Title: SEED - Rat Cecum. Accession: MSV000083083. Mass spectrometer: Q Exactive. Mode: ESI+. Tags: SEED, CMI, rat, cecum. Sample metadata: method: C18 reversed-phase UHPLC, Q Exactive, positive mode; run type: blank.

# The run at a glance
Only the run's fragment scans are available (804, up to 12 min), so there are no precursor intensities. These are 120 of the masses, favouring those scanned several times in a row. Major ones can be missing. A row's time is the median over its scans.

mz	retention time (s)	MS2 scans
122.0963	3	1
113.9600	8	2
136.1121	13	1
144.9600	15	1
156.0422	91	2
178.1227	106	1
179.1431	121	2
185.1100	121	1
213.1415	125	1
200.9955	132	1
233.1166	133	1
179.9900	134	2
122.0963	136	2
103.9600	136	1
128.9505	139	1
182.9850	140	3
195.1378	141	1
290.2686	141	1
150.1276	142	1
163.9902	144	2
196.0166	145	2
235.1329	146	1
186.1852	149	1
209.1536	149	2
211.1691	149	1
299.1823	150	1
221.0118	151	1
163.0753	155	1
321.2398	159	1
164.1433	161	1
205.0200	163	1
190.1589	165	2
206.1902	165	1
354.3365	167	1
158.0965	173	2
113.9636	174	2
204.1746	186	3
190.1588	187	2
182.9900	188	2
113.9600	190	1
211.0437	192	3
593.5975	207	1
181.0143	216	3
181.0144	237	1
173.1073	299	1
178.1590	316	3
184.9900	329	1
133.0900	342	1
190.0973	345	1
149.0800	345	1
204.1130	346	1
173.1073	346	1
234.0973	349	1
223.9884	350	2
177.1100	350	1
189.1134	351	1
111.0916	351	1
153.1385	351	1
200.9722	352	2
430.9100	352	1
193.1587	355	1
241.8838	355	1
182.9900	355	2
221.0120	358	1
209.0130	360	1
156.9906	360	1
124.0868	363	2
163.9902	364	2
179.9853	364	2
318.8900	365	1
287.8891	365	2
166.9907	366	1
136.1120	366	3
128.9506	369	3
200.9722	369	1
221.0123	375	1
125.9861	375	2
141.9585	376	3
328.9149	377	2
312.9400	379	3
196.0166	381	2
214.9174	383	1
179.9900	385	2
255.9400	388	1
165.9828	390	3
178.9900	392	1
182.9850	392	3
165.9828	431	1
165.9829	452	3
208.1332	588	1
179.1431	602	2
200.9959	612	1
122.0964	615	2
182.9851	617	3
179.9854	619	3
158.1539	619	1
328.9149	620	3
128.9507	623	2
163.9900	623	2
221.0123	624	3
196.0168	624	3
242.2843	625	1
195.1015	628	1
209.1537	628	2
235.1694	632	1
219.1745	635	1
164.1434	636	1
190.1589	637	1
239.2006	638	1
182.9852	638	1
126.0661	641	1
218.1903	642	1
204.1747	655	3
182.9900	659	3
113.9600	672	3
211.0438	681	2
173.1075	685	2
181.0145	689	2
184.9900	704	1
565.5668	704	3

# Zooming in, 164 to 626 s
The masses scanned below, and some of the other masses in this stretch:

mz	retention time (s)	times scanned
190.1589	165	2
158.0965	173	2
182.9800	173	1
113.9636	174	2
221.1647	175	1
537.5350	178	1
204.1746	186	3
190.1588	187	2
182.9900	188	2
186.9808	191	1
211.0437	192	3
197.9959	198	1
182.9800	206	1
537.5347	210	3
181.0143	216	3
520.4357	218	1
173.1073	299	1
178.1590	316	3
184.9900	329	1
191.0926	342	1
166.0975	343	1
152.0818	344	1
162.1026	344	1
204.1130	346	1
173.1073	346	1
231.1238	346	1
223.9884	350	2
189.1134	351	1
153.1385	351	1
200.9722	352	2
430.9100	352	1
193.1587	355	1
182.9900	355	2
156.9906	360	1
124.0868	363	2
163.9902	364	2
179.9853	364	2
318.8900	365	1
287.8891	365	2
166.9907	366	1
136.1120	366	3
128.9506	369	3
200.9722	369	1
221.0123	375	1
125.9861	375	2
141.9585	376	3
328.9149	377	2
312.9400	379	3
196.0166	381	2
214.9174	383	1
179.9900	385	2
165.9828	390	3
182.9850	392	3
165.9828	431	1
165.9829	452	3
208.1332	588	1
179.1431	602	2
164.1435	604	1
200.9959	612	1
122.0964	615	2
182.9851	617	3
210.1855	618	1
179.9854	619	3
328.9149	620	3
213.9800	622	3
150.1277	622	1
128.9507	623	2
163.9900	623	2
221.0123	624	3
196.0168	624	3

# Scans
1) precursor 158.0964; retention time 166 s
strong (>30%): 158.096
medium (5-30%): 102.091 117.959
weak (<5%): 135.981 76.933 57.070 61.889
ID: Likely inorganic or metal-containing ion. A better scan would help confirm this. Estimated probability 0.78.

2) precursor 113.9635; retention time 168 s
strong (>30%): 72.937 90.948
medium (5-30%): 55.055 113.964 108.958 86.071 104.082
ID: Likely iron adduct ion: FeC2H4NO+. Estimated probability 0.97.

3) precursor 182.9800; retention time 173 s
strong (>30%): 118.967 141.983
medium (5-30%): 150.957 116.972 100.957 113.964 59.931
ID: Likely inorganic or metal-containing ion. Estimated probability 0.80.

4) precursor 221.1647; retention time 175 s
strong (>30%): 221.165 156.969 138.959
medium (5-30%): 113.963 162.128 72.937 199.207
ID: Likely inorganic or metal-containing ion. Estimated probability 0.80.

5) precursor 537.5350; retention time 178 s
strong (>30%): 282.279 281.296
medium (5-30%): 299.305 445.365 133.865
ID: Likely formula C34H68N2O2 ([M+H]+, ion C34H69N2O2+). Estimated probability 0.98. Likely class: Fatty Acyls.
Peaks: 281.296 C18H37N2+; 282.279 C18H36NO+; 299.305 C18H39N2O+
Possible structures for C34H68N2O2 [M+H]+ (probability): N-[2-(hexadecanoylamino)ethyl]hexadecanamide, CCCCCCCCCCCCCCCC(=O)NCCNC(=O)CCCCCCCCCCCCCCC, p=0.57; 2-hexyl-N-[2-(2-hexyldecanoylamino)ethyl]decanamide, CCCCCCCCC(CCCCCC)C(=O)NCCNC(=O)C(CCCCCC)CCCCCCCC, p=0.04; none of these, p=0.39

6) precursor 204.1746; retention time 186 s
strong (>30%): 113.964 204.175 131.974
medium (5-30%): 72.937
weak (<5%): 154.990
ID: Tentative composition C14H22N+. A better scan would help confirm this. Some main peaks are unassigned, so the spectrum may be mixed.

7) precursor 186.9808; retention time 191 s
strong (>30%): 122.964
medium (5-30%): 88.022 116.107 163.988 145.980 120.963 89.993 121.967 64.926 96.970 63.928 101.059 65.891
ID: Likely inorganic or metal-containing ion. A better scan would help confirm this. Estimated probability 0.78.

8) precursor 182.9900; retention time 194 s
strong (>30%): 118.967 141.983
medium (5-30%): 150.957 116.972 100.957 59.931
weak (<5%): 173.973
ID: Likely inorganic or metal-containing ion. Estimated probability 0.80.

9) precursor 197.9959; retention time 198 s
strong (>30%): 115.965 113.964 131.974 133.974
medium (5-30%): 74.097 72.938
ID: Likely inorganic or metal-containing ion. Estimated probability 0.80.

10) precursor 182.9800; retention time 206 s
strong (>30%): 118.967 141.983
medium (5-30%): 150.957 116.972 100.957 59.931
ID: Likely inorganic or metal-containing ion. Estimated probability 0.80.

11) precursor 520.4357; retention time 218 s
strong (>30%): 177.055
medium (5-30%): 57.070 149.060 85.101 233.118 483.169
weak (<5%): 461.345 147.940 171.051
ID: Likely formula C32H54O4 ([M+NH4]+, ion C32H58NO4+). Estimated probability 0.98.
Peaks: 57.070 C4H9+; 85.101 C6H13+; 149.060 C9H9O2+; 177.055 C10H9O3+; 233.118 C14H17O3+

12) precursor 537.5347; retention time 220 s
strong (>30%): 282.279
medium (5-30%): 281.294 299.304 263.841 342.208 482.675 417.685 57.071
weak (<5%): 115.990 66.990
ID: Likely formula C34H68N2O2 ([M+H]+, ion C34H69N2O2+). Estimated probability 0.96.
Peaks: 57.071 C4H9+; 281.294 C18H37N2+; 282.279 C18H36NO+; 299.304 C18H39N2O+
Possible structures for C34H68N2O2 [M+H]+ (probability): N-[2-(hexadecanoylamino)ethyl]hexadecanamide, CCCCCCCCCCCCCCCC(=O)NCCNC(=O)CCCCCCCCCCCCCCC, p=0.55; 2-hexyl-N-[2-(2-hexyldecanoylamino)ethyl]decanamide, CCCCCCCCC(CCCCCC)C(=O)NCCNC(=O)C(CCCCCC)CCCCCCCC, p=0.04; none of these, p=0.41

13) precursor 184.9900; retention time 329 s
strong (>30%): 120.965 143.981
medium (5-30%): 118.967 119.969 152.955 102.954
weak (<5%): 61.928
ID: Likely inorganic or metal-containing ion. Estimated probability 0.80.

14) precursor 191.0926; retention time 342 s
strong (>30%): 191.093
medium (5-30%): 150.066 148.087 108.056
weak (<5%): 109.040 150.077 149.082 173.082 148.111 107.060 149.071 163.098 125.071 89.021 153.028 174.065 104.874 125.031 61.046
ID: Composition C9H11N4O+; not identified further. Estimated probability 1.00.
Peaks: 107.060 C6H7N2+ (loss of C3H4N2O); 108.056 C5H6N3+ (loss of C4H5NO); 109.040 C5H5N2O+ (loss of C4H6N2); 125.071 C6H9N2O+ (loss of C3H2N2); 148.087 C8H10N3+ (loss of HNCO); 149.071 C8H9N2O+ (loss of CH2N2); 149.082 C7H9N4+ (loss of C2H2O); 150.066 C7H8N3O+ (loss of C2H3N); 163.098 C8H11N4+ (loss of CO); 173.082 C9H9N4+ (loss of H2O); 174.065 C9H8N3O+ (loss of NH3); 191.093 C9H11N4O+ precursor

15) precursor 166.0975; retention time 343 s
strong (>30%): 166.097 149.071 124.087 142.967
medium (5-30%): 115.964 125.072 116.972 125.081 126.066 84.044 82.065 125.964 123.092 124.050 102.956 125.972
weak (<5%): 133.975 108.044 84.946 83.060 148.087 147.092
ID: Composition C8H12N3O+; not identified further. Estimated probability 0.93.
Peaks: 82.065 C5H8N+ (loss of C3H4N2O); 83.060 C4H7N2+ (loss of C4H5NO); 84.044 C4H6NO+ (loss of C4H6N2); 108.044 C6H6NO+ (loss of C2H6N2); 123.092 C7H11N2+ (loss of HNCO); 124.050 C5H6N3O+ (loss of C3H6); 124.087 C6H10N3+ (loss of C2H2O); 125.072 C6H9N2O+ (loss of C2H3N); 126.066 C5H8N3O+ (loss of C3H4); 148.087 C8H10N3+ (loss of H2O); 149.071 C8H9N2O+ (loss of NH3); 166.097 C8H12N3O+ precursor

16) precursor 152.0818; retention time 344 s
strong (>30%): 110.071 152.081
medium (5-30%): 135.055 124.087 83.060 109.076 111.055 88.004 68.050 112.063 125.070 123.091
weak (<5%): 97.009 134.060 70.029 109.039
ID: Composition C7H10N3O+; not identified further. Estimated probability 1.00.
Peaks: 68.050 C4H6N+ (loss of C3H4N2O); 70.029 C3H4NO+ (loss of C4H6N2); 83.060 C4H7N2+ (loss of C3H3NO); 109.039 C5H5N2O+ (loss of C2H5N); 109.076 C6H9N2+ (loss of HNCO); 110.071 C5H8N3+ (loss of C2H2O); 111.055 C5H7N2O+ (loss of C2H3N); 124.087 C6H10N3+ (loss of CO); 125.070 C6H9N2O+ (loss of HCN); 135.055 C7H7N2O+ (loss of NH3); 152.081 C7H10N3O+ precursor

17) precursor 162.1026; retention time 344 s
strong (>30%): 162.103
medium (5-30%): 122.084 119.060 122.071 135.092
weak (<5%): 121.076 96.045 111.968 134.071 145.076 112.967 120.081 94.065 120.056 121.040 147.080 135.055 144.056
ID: Likely formula C9H11N3 ([M+H]+, ion C9H12N3+). Estimated probability 0.72.
Peaks: 94.065 C6H8N+ (loss of C3H4N2); 119.060 C7H7N2+ (loss of C2H5N); 120.056 C6H6N3+ (loss of C3H6); 120.081 C8H10N+ (loss of CH2N2); 121.076 C7H9N2+ (loss of C2H3N); 122.071 C6H8N3+ (loss of C3H4); 122.084 C7H10N2+•; 134.071 C7H8N3+ (loss of C2H4); 135.092 C8H11N2+ (loss of HCN); 145.076 C9H9N2+ (loss of NH3); 162.103 C9H12N3+ precursor

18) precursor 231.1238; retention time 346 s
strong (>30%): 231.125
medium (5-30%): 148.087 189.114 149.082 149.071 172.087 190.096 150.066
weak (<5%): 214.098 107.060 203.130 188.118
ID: Composition C12H15N4O+; not identified further. Estimated probability 0.99.
Peaks: 107.060 C6H7N2+; 148.087 C8H10N3+ (loss of C4H5NO); 149.071 C8H9N2O+ (loss of C4H6N2); 149.082 C7H9N4+ (loss of C5H6O); 150.066 C7H8N3O+ (loss of C5H7N); 172.087 C10H10N3+ (loss of C2H5NO); 188.118 C11H14N3+ (loss of HNCO); 189.114 C10H13N4+ (loss of C2H2O); 214.098 C12H12N3O+ (loss of NH3); 231.125 C12H15N4O+ precursor

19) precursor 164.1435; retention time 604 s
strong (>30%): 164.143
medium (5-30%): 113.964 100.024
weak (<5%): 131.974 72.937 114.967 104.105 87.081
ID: Tentative composition C11H18N+. A better scan would help confirm this.

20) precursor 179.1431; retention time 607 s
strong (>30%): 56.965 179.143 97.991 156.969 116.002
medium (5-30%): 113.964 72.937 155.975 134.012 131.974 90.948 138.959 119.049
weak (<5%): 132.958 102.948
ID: Tentative composition C12H19O+. This spectrum alone may not be enough to confirm it. Some main peaks are unassigned, so the spectrum may be mixed.

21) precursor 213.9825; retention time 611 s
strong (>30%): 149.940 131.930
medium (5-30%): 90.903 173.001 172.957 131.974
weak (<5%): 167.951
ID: Likely inorganic or metal-containing ion. Estimated probability 0.80.

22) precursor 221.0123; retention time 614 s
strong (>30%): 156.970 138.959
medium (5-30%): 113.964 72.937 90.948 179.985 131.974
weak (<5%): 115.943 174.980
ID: Likely inorganic or metal-containing ion. Estimated probability 0.80.

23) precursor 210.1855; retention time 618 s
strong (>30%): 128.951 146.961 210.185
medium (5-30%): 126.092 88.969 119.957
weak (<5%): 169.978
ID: Likely inorganic or metal-containing ion. Estimated probability 0.80.

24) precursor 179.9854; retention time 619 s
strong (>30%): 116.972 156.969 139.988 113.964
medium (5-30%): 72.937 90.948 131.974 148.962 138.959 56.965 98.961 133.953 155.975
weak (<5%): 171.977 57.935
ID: Likely iron adduct ion: FeC5H6N3O+. Estimated probability 0.97.

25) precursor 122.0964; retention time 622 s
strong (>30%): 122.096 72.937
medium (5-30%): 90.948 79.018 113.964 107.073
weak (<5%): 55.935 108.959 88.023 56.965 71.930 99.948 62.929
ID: Tentative composition C8H12N+.

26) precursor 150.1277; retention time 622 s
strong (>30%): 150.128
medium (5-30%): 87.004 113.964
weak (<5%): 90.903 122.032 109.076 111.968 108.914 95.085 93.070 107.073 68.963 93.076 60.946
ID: Tentative composition C10H16N+.

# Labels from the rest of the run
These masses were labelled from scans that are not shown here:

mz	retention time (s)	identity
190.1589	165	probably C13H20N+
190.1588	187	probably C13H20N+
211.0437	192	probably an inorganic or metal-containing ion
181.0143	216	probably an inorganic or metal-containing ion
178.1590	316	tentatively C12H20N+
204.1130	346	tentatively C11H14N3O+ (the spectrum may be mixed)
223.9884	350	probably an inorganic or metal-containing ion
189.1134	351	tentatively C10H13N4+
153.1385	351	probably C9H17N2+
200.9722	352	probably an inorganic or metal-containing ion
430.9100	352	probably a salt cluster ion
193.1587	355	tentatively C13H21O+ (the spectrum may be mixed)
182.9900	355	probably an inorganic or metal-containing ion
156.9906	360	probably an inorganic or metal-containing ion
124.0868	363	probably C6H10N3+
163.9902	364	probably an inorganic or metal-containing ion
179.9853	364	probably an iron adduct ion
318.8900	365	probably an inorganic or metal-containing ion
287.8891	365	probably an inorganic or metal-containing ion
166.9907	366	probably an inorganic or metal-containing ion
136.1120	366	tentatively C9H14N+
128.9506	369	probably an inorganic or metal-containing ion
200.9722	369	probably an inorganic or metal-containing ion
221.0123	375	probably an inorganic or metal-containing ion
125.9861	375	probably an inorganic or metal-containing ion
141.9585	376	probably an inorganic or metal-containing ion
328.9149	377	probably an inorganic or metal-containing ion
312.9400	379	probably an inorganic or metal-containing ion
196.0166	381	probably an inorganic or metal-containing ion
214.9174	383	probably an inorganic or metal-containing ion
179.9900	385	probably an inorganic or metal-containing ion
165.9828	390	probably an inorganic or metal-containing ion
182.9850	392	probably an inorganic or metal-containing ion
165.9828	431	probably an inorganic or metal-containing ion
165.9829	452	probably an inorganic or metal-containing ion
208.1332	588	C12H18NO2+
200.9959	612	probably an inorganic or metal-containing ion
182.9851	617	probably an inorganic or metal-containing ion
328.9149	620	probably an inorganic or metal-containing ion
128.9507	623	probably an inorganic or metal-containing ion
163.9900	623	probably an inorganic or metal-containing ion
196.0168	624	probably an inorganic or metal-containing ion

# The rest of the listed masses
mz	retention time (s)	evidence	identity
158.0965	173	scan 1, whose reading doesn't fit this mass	unknown
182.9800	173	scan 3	probably an inorganic or metal-containing ion
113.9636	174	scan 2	probably an iron adduct ion
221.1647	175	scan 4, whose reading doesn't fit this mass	unknown
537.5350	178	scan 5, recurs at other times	probably C34H68N2O2 [M+H]+ (perhaps background, or a peak's tail)
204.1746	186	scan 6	tentatively C14H22N+ (the spectrum may be mixed)
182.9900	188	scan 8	probably an inorganic or metal-containing ion
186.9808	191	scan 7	probably an inorganic or metal-containing ion
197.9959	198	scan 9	probably an inorganic or metal-containing ion
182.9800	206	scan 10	probably an inorganic or metal-containing ion
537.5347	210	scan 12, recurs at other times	probably C34H68N2O2 [M+H]+ (perhaps background, or a peak's tail)
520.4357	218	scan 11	probably C32H54O4 [M+NH4]+
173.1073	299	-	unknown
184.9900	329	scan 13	probably an inorganic or metal-containing ion
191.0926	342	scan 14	C9H11N4O+
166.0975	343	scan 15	C8H12N3O+
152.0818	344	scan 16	C7H10N3O+
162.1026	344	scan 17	probably C9H11N3 [M+H]+
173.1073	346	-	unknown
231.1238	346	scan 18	C12H15N4O+
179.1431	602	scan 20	tentatively C12H19O+ (the spectrum may be mixed)
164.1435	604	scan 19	tentatively C11H18N+
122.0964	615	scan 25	tentatively C8H12N+
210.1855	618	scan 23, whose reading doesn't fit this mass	unknown
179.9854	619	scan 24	probably an iron adduct ion
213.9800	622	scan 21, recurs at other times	probably an inorganic or metal-containing ion (perhaps background, or a peak's tail)
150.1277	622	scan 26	tentatively C10H16N+
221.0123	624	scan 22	probably an inorganic or metal-containing ion